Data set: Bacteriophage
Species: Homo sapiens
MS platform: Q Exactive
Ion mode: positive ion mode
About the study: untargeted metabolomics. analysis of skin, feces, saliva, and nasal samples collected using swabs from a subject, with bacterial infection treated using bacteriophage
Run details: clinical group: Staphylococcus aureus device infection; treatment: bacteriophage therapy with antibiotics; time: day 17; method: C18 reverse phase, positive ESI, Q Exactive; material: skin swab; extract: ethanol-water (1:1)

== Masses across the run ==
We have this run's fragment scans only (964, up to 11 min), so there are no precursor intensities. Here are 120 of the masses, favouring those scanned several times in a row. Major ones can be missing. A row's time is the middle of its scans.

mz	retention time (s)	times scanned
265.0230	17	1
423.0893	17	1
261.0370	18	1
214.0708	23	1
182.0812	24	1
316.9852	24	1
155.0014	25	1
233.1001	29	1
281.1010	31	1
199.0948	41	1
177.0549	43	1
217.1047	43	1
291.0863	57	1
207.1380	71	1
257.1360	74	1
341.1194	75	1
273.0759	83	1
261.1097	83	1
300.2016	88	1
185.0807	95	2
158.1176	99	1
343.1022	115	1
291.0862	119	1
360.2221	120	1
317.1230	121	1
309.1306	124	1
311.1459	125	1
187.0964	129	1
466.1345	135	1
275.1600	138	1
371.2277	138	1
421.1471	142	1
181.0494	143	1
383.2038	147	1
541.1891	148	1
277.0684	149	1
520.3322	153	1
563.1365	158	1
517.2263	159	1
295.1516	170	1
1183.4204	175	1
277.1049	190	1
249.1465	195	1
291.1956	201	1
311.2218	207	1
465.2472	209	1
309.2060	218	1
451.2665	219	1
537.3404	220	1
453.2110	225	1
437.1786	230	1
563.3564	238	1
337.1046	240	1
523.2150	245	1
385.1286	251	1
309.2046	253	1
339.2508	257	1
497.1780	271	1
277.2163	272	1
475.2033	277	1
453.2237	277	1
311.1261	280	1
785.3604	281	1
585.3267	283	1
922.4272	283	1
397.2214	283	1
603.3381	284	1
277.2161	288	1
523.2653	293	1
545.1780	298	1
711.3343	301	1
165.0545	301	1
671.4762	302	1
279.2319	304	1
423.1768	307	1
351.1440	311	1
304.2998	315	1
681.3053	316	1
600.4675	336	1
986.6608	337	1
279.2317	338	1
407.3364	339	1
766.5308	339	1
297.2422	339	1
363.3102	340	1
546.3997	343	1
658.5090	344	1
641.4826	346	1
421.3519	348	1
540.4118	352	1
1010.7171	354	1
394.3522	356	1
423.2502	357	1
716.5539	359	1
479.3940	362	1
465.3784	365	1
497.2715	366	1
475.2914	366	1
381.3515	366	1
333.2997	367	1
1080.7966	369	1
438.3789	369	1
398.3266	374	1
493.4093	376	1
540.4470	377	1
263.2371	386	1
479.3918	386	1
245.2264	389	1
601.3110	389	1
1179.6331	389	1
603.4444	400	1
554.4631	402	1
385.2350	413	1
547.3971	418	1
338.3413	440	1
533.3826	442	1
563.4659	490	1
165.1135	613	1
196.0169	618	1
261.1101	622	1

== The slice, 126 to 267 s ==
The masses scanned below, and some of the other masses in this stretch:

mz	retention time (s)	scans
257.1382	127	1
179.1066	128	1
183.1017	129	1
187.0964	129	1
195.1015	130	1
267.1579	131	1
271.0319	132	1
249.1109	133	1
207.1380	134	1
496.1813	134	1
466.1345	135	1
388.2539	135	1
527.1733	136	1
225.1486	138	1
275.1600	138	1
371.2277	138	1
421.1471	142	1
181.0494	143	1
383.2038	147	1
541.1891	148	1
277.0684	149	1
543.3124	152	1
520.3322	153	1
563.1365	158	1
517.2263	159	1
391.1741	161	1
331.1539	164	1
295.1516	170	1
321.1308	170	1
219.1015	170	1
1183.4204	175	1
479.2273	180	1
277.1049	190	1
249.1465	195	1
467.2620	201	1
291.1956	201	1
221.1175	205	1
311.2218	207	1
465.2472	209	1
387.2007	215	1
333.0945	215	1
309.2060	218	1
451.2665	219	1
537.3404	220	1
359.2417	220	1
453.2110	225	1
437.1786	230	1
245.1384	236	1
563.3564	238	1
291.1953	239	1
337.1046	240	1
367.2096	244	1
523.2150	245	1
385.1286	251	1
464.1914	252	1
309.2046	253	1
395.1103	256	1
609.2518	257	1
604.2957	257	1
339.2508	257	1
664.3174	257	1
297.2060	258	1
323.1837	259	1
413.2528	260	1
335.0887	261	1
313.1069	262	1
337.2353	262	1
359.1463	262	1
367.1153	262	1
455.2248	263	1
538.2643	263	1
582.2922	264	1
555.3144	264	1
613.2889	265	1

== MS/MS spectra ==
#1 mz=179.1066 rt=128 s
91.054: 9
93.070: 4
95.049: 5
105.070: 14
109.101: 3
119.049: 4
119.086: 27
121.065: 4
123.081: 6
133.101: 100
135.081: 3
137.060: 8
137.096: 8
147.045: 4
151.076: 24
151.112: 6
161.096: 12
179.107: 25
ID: Composition C11H15O2+; not identified further. Estimated probability 1.00.
Assigned peaks: 179.107 = C11H15O2+ (precursor) | 161.096 = C11H13O+ loss of H2O | 151.112 = C10H15O+ loss of CO | 151.076 = C9H11O2+ loss of C2H4 | 137.096 = C9H13O+ loss of C2H2O | 137.060 = C8H9O2+ loss of C3H6 | 133.101 = C10H13+ loss of CH2O2 | 123.081 = C8H11O+ loss of C3H4O | 119.086 = C9H11+ loss of C2H4O2 | 105.070 = C8H9+ loss of C3H6O2 | 95.049 = C6H7O+ loss of C5H8O | 93.070 = C7H9+ loss of C4H6O2 | 91.054 = C7H7+ loss of C4H8O2

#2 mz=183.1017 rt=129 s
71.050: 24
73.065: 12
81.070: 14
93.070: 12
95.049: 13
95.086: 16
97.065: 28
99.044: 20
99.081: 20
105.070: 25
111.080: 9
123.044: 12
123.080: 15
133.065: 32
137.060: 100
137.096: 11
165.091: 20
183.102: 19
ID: Composition C10H15O3+; not identified further. Estimated probability 1.00.
Assigned peaks: 183.102 = C10H15O3+ (precursor) | 165.091 = C10H13O2+ loss of H2O | 137.096 = C9H13O+ loss of CH2O2 | 137.060 = C8H9O2+ loss of C2H6O | 133.065 = C9H9O+ | 123.080 = C8H11O+ loss of C2H4O2 | 123.044 = C7H7O2+ loss of C3H8O | 111.080 = C7H11O+ loss of C3H4O2 | 105.070 = C8H9+ loss of C2H6O3 | 99.081 = C6H11O+ loss of C4H4O2 | 99.044 = C5H7O2+ loss of C5H8O | 97.065 = C6H9O+ loss of C4H6O2 | 95.086 = C7H11+ loss of C3H4O3 | 95.049 = C6H7O+ loss of C4H8O2 | 93.070 = C7H9+ loss of C3H6O3 | 81.070 = C6H9+ loss of C4H6O3 | 73.065 = C4H9O+ loss of C6H6O2 | 71.050 = C4H7O+ loss of C6H8O2

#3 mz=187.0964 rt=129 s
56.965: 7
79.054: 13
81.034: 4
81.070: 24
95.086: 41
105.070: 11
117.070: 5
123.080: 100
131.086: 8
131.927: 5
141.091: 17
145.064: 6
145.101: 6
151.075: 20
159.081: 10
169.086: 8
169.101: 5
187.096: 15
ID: C9H15O4+; most likely C9H14O4 as [M+H]+. No structure assigned. Estimated probability 0.80.
Assigned peaks: 187.096 = C9H15O4+ (precursor) | 169.086 = C9H13O3+ loss of H2O | 151.075 = C9H11O2+ loss of 2 H2O | 141.091 = C8H13O2+ loss of CH2O2 | 123.080 = C8H11O+ loss of CH2O2 + H2O | 105.070 = C8H9+ | 95.086 = C7H11+ loss of C2H4O4 | 81.070 = C6H9+ loss of C3H6O4 | 81.034 = C5H5O+ loss of C4H10O3 | 79.054 = C6H7+ loss of C3H8O4

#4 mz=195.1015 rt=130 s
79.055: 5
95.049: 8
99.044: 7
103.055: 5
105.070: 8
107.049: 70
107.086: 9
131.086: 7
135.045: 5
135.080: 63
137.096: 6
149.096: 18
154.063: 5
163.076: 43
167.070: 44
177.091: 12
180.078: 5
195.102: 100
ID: Composition C11H15O3+; not identified further. Estimated probability 1.00.
Assigned peaks: 195.102 = C11H15O3+ (precursor) | 177.091 = C11H13O2+ loss of H2O | 167.070 = C9H11O3+ loss of C2H4 | 163.076 = C10H11O2+ loss of CH4O | 149.096 = C10H13O+ loss of CH2O2 | 137.096 = C9H13O+ loss of C2H2O2 | 135.080 = C9H11O+ loss of C2H4O2 | 135.045 = C8H7O2+ loss of C3H8O | 131.086 = C10H11+ loss of CH2O2 + H2O | 107.086 = C8H11+ loss of C3H4O3 | 107.049 = C7H7O+ loss of C4H8O2 | 105.070 = C8H9+ loss of C3H6O3 | 103.055 = C8H7+ loss of C3H8O3 | 99.044 = C5H7O2+ loss of C6H8O | 95.049 = C6H7O+ loss of C5H8O2 | 79.055 = C6H7+ loss of C5H8O3

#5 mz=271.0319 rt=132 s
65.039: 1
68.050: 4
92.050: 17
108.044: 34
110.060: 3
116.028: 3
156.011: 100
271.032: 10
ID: Neutral formula C9H10N4O2S2 ([M+H]+); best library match sulfamethizole, SMILES Cc1nnc(NS(=O)(=O)c2ccc(N)cc2)s1. Regioisomers cannot be ruled out by MS2. (Benzene and substituted derivatives).
Assigned peaks: 271.032 = C9H11N4O2S2+ (precursor) | 156.011 = C6H6NO2S+ (piece *S(=O)(=O)c1ccc(N)cc1) | 116.028 = C3H6N3S+ loss of C6H5NO2S | 110.060 = C6H8NO+ loss of C3H3N3OS2 | 108.044 = C6H6NO+ loss of C3H5N3OS2 | 92.050 = C6H6N+ (piece *c1ccc(N)cc1)

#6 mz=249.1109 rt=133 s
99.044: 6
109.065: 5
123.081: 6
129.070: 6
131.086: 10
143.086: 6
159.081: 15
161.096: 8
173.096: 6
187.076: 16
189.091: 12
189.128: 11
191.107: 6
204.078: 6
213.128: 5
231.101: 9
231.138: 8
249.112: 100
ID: Composition C14H17O4+; not identified further. Estimated probability 1.00.
Assigned peaks: 249.112 = C14H17O4+ (precursor) | 231.101 = C14H15O3+ loss of H2O | 204.078 = C12H12O3+• | 191.107 = C12H15O2+ loss of C2H2O2 | 189.091 = C12H13O2+ loss of C2H4O2 | 187.076 = C12H11O2+ loss of C2H6O2 | 173.096 = C12H13O+ loss of C2H4O3 | 161.096 = C11H13O+ loss of C3H4O3 | 159.081 = C11H11O+ loss of C3H6O3 | 143.086 = C11H11+ loss of C3H6O4 | 131.086 = C10H11+ loss of C4H6O4 | 129.070 = C10H9+ loss of C4H8O4 | 123.081 = C8H11O+ loss of C6H6O3 | 109.065 = C7H9O+ loss of C7H8O3 | 99.044 = C5H7O2+ loss of C9H10O2

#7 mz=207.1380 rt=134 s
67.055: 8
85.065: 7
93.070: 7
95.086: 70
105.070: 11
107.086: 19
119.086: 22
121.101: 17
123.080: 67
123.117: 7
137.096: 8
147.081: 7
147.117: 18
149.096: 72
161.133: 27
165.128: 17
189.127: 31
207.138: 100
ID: Composition C13H19O2+; not identified further. Estimated probability 1.00.
Assigned peaks: 207.138 = C13H19O2+ (precursor) | 189.127 = C13H17O+ loss of H2O | 165.128 = C11H17O+ loss of C2H2O | 161.133 = C12H17+ loss of CH2O2 | 149.096 = C10H13O+ loss of C3H6O | 147.117 = C11H15+ loss of C2H4O2 | 147.081 = C10H11O+ loss of C3H8O | 137.096 = C9H13O+ loss of C4H6O | 123.117 = C9H15+ loss of C4H4O2 | 123.080 = C8H11O+ loss of C5H8O | 121.101 = C9H13+ loss of C4H6O2 | 119.086 = C9H11+ loss of C4H8O2 | 107.086 = C8H11+ loss of C5H8O2 | 105.070 = C8H9+ loss of C5H10O2 | 95.086 = C7H11+ loss of C6H8O2 | 93.070 = C7H9+ loss of C6H10O2 | 85.065 = C5H9O+ loss of C8H10O | 67.055 = C5H7+ loss of C8H12O2

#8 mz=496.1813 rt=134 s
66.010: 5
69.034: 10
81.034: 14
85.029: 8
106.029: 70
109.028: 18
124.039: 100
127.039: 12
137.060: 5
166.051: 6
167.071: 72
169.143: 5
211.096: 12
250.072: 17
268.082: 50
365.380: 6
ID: Composition C23H30NO11+; not identified further. Estimated probability 0.99.
Assigned peaks: 268.082 = C12H14NO6+ | 250.072 = C12H12NO5+ | 211.096 = C11H15O4+ | 167.071 = C9H11O3+ | 166.051 = C8H8NO3+ | 137.060 = C8H9O2+ | 127.039 = C6H7O3+ | 124.039 = C6H6NO2+ | 109.028 = C6H5O2+ | 106.029 = C6H4NO+ | 85.029 = C4H5O2+ | 81.034 = C5H5O+ | 69.034 = C4H5O+

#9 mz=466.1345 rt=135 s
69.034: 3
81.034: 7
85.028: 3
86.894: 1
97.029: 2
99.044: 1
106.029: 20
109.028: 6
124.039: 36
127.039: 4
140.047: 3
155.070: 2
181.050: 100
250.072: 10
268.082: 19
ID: Composition C21H24NO11+; not identified further. Estimated probability 1.00. Class: Tannins.
Assigned peaks: 268.082 = C12H14NO6+ loss of C9H10O5 | 250.072 = C12H12NO5+ | 181.050 = C9H9O4+ | 127.039 = C6H7O3+ | 124.039 = C6H6NO2+ | 109.028 = C6H5O2+ | 106.029 = C6H4NO+ | 81.034 = C5H5O+

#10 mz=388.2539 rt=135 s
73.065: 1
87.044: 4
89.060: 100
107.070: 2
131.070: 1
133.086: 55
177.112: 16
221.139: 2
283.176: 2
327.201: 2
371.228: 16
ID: [M+NH4]+ of C16H34O9: Octaethylene glycol, OCCOCCOCCOCCOCCOCCOCCOCCO. Estimated probability 0.91. Class: Organooxygen compounds.
Assigned peaks: 371.228 = C16H35O9+ loss of NH3 | 177.112 = C8H17O4+ (piece *CCOCCOCCOCCO) | 133.086 = C6H13O3+ (piece *CCOCCOCCO) | 89.060 = C4H9O2+ (piece *CCOCCO) | 87.044 = C4H7O2+
Possible structures for C16H34O9 [M+NH4]+ (probability): Octaethylene glycol, OCCOCCOCCOCCOCCOCCOCCOCCO: 91% | other: 9%

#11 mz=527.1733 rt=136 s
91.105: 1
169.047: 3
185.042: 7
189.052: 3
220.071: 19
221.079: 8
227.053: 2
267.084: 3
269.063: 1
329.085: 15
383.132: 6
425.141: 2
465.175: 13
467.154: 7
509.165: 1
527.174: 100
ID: C22H32NaO13+; most likely C22H32O13 as [M+Na]+. No structure assigned. Estimated probability 0.99. Class: Saccharolipids.
Assigned peaks: 527.174 = C22H32NaO13+ (precursor) | 467.154 = C22H27O11+ | 425.141 = C18H26NaO10+ loss of C4H6O3 | 383.132 = C16H24NaO9+ loss of C6H8O4 | 329.085 = C12H18NaO9+ loss of C10H14O4 | 269.063 = C10H14NaO7+ | 267.084 = C11H16NaO6+ | 227.053 = C8H12NaO6+ | 221.079 = C10H14NaO4+ | 220.071 = C10H13NaO4+• | 189.052 = C9H10NaO3+ | 185.042 = C6H10NaO5+ | 169.047 = C6H10NaO4+
Possible structures for C22H32O13 [M+Na]+ (probability): COc1cc(CCO)cc(OC)c1OC1OC(COC(=O)CC(C)(O)CC(=O)O)C(O)C(O)C1O (in silico): 10% | COc1cc(CC(O)CO)ccc1OC1OC(COC(=O)CC(C)(O)CC(=O)O)C(O)C(O)C1O (in silico): 4% | other: 86%

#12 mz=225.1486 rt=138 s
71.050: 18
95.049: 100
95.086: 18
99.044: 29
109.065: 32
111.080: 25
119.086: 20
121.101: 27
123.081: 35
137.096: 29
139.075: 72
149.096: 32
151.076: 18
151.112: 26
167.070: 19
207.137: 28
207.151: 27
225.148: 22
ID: C13H21O3+; most likely C13H20O3 as [M+H]+. No structure assigned. Estimated probability 0.75.
Assigned peaks: 225.148 = C13H21O3+ (precursor) | 207.137 = C13H19O2+ loss of H2O | 167.070 = C9H11O3+ loss of C4H10 | 151.112 = C10H15O+ loss of C3H6O2 | 151.076 = C9H11O2+ loss of C4H10O | 149.096 = C10H13O+ loss of C3H8O2 | 139.075 = C8H11O2+ loss of C5H10O | 137.096 = C9H13O+ loss of C4H8O2 | 123.081 = C8H11O+ loss of C5H10O2 | 121.101 = C9H13+ loss of C4H8O3 | 119.086 = C9H11+ loss of C4H10O3 | 111.080 = C7H11O+ loss of C6H10O2 | 109.065 = C7H9O+ loss of C6H12O2 | 99.044 = C5H7O2+ loss of C8H14O | 95.086 = C7H11+ loss of C6H10O3 | 95.049 = C6H7O+ loss of C7H14O2 | 71.050 = C4H7O+ loss of C9H14O2

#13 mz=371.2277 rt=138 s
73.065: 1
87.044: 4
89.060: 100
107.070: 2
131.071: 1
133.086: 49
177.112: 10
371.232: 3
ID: Elutes with scan 10, and the two masses fit one molecule, C16H34O9, as [M+NH4]+ there and [M+H]+ here. So this ion is probably C16H35O9+.
Assigned peaks: 177.112 = C8H17O4+ loss of C8H18O5 | 133.086 = C6H13O3+ | 89.060 = C4H9O2+ | 87.044 = C4H7O2+

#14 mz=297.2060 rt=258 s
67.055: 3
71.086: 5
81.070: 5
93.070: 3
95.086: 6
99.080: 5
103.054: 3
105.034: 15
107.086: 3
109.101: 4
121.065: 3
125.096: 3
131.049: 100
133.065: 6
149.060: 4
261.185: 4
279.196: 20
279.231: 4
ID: Ion formula probably C17H29O4+. Estimated probability 0.81.
Assigned peaks: 279.196 = C17H27O3+ loss of H2O | 133.065 = C9H9O+ | 131.049 = C9H7O+ | 109.101 = C8H13+ loss of C9H16O4 | 105.034 = C7H5O+ | 99.080 = C6H11O+ loss of C11H18O3 | 95.086 = C7H11+ | 81.070 = C6H9+ | 71.086 = C5H11+

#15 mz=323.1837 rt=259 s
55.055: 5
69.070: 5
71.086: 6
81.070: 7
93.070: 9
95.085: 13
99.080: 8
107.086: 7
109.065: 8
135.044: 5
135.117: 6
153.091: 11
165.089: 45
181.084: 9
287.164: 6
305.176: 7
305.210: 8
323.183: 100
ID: Low-mass fragments fit 153.091 C9H13O2+, 135.117 C10H15+, 109.065 C7H9O+, 107.086 C8H11+, 99.080 C6H11O+, 95.085 C7H11+, 93.070 C7H9+, 81.070 C6H9+, 71.086 C5H11+, 69.070 C5H9+, 55.055 C4H7+. No formula scored well. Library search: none.

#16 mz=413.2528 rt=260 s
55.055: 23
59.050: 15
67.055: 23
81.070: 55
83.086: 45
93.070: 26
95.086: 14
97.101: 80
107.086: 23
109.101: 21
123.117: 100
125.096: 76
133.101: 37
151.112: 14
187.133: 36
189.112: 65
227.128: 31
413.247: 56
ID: Ranked ion formulas (unconfirmed): C22H37O7+ 0.80. If C22H37O7+: peaks explained: 227.128 C12H19O4+, 189.112 C9H17O4+, 187.133 C10H19O3+, 151.112 C10H15O+, 133.101 C10H13+, 125.096 C8H13O+, 123.117 C9H15+, 109.101 C8H13+, 107.086 C8H11+, 97.101 C7H13+, 95.086 C7H11+, 93.070 C7H9+, 83.086 C6H11+, 81.070 C6H9+, 67.055 C5H7+, 59.050 C3H7O+, 55.055 C4H7+. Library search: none. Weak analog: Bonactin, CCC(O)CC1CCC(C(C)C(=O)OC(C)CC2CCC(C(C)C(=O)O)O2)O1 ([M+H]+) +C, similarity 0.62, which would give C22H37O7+.

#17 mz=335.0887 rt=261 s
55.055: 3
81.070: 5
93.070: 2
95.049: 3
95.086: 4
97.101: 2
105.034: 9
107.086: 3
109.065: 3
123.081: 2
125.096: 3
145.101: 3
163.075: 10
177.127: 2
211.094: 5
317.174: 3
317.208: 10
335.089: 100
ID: Composition C18H16NaO5+; not identified further. Another ion of the same compound would help confirm this. Estimated probability 0.97.
Assigned peaks: 335.089 = C18H16NaO5+ (precursor) | 163.075 = C10H11O2+ loss of C8H5NaO3 | 145.101 = C11H13+ loss of C7H3NaO5 | 123.081 = C8H11O+ | 109.065 = C7H9O+ | 107.086 = C8H11+ | 105.034 = C7H5O+ | 95.086 = C7H11+ | 95.049 = C6H7O+ | 93.070 = C7H9+ | 81.070 = C6H9+ | 55.055 = C4H7+

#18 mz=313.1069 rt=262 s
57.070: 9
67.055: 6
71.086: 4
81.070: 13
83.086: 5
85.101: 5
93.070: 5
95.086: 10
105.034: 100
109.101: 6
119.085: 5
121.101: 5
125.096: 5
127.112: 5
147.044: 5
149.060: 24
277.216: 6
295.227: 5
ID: Composition C18H17O5+; not identified further. Estimated probability 0.99.
Assigned peaks: 149.060 = C9H9O2+ loss of C9H8O3 | 147.044 = C9H7O2+ loss of C9H10O3 | 119.085 = C9H11+ loss of C9H6O5 | 105.034 = C7H5O+ | 95.086 = C7H11+ | 93.070 = C7H9+ | 83.086 = C6H11+ | 81.070 = C6H9+ | 67.055 = C5H7+ | 57.070 = C4H9+

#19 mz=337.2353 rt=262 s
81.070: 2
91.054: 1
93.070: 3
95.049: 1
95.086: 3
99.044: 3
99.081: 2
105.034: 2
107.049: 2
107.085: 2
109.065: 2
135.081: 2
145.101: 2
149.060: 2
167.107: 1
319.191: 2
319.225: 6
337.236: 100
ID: C18H34NaO4+; most likely C18H34O4 as [M+Na]+. No structure assigned. This scan alone may not settle the call. Estimated probability 0.70.
Assigned peaks: 337.236 = C18H34NaO4+ (precursor) | 319.225 = C18H32NaO3+ loss of H2O | 167.107 = C10H15O2+ | 145.101 = C11H13+ | 135.081 = C9H11O+ | 109.065 = C7H9O+ | 107.085 = C8H11+ | 107.049 = C7H7O+ | 105.034 = C7H5O+ | 99.081 = C6H11O+ | 99.044 = C5H7O2+ | 95.086 = C7H11+ | 95.049 = C6H7O+ | 93.070 = C7H9+ | 91.054 = C7H7+ | 81.070 = C6H9+

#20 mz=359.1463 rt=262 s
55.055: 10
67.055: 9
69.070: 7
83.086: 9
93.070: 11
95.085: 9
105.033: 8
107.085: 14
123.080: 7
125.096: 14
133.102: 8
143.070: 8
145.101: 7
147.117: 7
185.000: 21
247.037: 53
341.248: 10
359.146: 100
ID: Ion formula probably C18H24NaO6+. This scan alone may not settle the call. Estimated probability 0.80.
Assigned peaks: 359.146 = C18H24NaO6+ (precursor) | 147.117 = C11H15+ | 145.101 = C11H13+ | 143.070 = C7H11O3+ | 133.102 = C10H13+ | 125.096 = C8H13O+ | 123.080 = C8H11O+ | 107.085 = C8H11+ | 105.033 = C7H5O+ | 95.085 = C7H11+ | 93.070 = C7H9+ | 83.086 = C6H11+ | 69.070 = C5H9+ | 67.055 = C5H7+ | 55.055 = C4H7+

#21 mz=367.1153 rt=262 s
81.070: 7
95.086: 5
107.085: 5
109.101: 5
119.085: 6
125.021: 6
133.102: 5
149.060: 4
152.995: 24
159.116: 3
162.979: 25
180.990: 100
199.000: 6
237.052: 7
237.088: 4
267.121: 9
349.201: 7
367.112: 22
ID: Ranked ion formulas (unconfirmed): C14H24O9P+ 0.73; C16H24KO7+ 0.13; C19H20NaO6+ 0.08. If C14H24O9P+: assigned ions: 237.052 C8H14O6P+, 199.000 C4H8O7P+, 180.990 C4H6O6P+, 162.979 C4H4O5P+, 152.995 C3H6O5P+, 149.060 C9H9O2+, 133.102 C10H13+, 119.085 C9H11+, 109.101 C8H13+, 107.085 C8H11+, 95.086 C7H11+, 81.070 C6H9+. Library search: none.

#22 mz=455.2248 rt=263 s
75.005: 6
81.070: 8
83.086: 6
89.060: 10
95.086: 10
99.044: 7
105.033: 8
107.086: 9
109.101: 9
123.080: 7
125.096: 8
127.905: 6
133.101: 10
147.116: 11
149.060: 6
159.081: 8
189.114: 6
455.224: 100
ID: Ion formula probably C21H36NaO9+. Another ion of the same compound would help confirm this. Estimated probability 0.66.
Assigned peaks: 455.224 = C21H36NaO9+ (precursor) | 159.081 = C11H11O+ | 149.060 = C9H9O2+ | 147.116 = C11H15+ | 133.101 = C10H13+ | 125.096 = C8H13O+ | 123.080 = C8H11O+ | 109.101 = C8H13+ | 107.086 = C8H11+ | 105.033 = C7H5O+ | 99.044 = C5H7O2+ | 95.086 = C7H11+ | 89.060 = C4H9O2+ | 83.086 = C6H11+ | 81.070 = C6H9+

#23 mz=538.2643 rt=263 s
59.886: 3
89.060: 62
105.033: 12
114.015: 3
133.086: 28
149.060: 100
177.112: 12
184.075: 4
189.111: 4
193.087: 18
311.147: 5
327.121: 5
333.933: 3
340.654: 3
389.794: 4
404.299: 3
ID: C27H40NO10+; most likely C27H36O10 as [M+NH4]+. No structure assigned. Estimated probability 0.75.
Assigned peaks: 193.087 = C11H13O3+ | 189.111 = C9H17O4+ | 177.112 = C8H17O4+ | 149.060 = C9H9O2+ | 133.086 = C6H13O3+ | 105.033 = C7H5O+ | 89.060 = C4H9O2+

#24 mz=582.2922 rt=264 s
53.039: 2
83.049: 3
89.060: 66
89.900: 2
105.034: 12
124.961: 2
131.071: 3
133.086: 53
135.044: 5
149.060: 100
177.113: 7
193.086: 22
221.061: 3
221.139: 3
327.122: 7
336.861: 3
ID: Ion formula probably C29H44NO11+. Estimated probability 0.57.
Assigned peaks: 193.086 = C11H13O3+ | 177.113 = C8H17O4+ | 149.060 = C9H9O2+ | 135.044 = C8H7O2+ | 133.086 = C6H13O3+ | 105.034 = C7H5O+ | 89.060 = C4H9O2+

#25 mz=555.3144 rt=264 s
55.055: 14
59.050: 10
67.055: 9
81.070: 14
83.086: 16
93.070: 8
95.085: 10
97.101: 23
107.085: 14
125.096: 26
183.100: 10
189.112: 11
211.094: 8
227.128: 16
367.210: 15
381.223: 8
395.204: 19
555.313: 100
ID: Ion formula probably C27H48NaO10+.
Assigned peaks: 555.313 = C27H48NaO10+ (precursor) | 395.204 = C19H32NaO7+ loss of C8H16O3 | 367.210 = C18H32NaO6+ loss of C9H16O4 | 227.128 = C12H19O4+ | 211.094 = C9H16NaO4+ | 189.112 = C9H17O4+ | 183.100 = C8H16NaO3+ | 125.096 = C8H13O+ | 107.085 = C8H11+ | 97.101 = C7H13+ | 95.085 = C7H11+ | 93.070 = C7H9+ | 83.086 = C6H11+ | 81.070 = C6H9+ | 67.055 = C5H7+ | 59.050 = C3H7O+ | 55.055 = C4H7+

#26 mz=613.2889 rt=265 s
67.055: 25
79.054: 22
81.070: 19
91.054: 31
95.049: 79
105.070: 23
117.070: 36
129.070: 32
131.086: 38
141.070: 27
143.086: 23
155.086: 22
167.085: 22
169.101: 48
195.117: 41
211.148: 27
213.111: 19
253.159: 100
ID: Low-mass fragments fit 169.101 C13H13+, 155.086 C12H11+, 143.086 C11H11+, 141.070 C11H9+, 131.086 C10H11+, 129.070 C10H9+, 117.070 C9H9+, 105.070 C8H9+, 95.049 C6H7O+, 91.054 C7H7+, 81.070 C6H9+, 79.054 C6H7+, 67.055 C5H7+. No formula scored well. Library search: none.

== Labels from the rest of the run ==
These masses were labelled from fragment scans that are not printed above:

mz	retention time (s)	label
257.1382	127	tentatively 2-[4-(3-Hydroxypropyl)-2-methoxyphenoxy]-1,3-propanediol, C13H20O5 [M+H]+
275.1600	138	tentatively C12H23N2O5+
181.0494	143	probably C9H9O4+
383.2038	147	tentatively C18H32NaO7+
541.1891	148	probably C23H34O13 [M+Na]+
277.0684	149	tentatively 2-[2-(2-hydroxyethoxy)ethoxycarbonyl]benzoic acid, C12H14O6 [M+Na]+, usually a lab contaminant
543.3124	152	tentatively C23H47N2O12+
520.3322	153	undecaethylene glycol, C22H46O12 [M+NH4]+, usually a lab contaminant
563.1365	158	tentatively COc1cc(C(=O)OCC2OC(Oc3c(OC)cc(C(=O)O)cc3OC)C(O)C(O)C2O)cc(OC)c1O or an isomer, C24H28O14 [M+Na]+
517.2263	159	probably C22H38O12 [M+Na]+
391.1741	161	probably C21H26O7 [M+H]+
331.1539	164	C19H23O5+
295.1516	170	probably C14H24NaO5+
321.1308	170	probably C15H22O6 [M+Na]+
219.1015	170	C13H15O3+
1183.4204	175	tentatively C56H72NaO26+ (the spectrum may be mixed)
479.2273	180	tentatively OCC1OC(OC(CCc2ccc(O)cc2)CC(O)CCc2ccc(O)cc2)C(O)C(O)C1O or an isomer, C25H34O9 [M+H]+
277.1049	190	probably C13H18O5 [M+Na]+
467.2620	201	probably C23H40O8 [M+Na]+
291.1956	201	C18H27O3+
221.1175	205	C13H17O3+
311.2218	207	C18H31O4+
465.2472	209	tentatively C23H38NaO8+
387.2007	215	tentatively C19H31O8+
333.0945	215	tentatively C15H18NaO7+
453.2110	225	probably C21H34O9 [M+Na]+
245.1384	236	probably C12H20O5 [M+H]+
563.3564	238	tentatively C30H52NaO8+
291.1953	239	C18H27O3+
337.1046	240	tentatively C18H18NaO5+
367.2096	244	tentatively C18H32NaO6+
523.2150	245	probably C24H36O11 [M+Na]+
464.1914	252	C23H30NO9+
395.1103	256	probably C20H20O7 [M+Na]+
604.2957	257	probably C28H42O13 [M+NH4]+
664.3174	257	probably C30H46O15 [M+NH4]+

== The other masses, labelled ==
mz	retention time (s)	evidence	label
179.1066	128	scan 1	C11H15O2+
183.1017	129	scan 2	C10H15O3+
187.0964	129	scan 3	probably C9H14O4 [M+H]+
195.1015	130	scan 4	C11H15O3+
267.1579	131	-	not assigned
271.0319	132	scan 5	putatively sulfamethizole, C9H10N4O2S2 [M+H]+, often an added standard
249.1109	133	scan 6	C14H17O4+
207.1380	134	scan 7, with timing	probably [M+H-H2O]+ of the molecule that gives 225.1486 (C13H20O3)
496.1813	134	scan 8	C23H30NO11+
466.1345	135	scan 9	C21H24NO11+
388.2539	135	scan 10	Octaethylene glycol, C16H34O9 [M+NH4]+, usually a lab contaminant
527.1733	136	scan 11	probably C22H32O13 [M+Na]+
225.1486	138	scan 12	probably C13H20O3 [M+H]+
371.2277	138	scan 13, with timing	probably [M+H]+ of the molecule that gives 388.2539 (Octaethylene glycol), usually a lab contaminant
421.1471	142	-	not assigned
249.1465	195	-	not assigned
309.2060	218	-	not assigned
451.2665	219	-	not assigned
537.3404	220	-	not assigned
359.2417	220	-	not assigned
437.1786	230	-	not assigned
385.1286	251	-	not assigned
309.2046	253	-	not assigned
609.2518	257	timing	probably [M+Na]+ of the molecule that gives 604.2957 (C28H42O13)
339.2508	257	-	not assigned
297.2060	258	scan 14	tentatively C17H29O4+
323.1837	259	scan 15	not assigned
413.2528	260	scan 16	not assigned
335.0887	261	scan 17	probably C18H16NaO5+
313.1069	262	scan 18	C18H17O5+
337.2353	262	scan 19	probably C18H34O4 [M+Na]+
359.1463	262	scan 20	tentatively C18H24NaO6+
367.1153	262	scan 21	not assigned
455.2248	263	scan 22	tentatively C21H36NaO9+
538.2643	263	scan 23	probably C27H36O10 [M+NH4]+
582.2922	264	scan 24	tentatively C29H44NO11+
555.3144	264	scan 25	tentatively C27H48NaO10+
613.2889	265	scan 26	not assigned

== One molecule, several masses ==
- At 135 s, 2 masses probably come from one molecule, Octaethylene glycol (C16H34O9), usually a lab contaminant: 388.2539 [M+NH4]+ and 371.2277 [M+H]+.
- At 138 s, 2 masses probably come from one molecule, C13H20O3: 225.1486 [M+H]+ and 207.1380 [M+H-H2O]+.
- At 257 s, 2 masses probably come from one molecule, C28H42O13: 604.2957 [M+NH4]+ and 609.2518 [M+Na]+.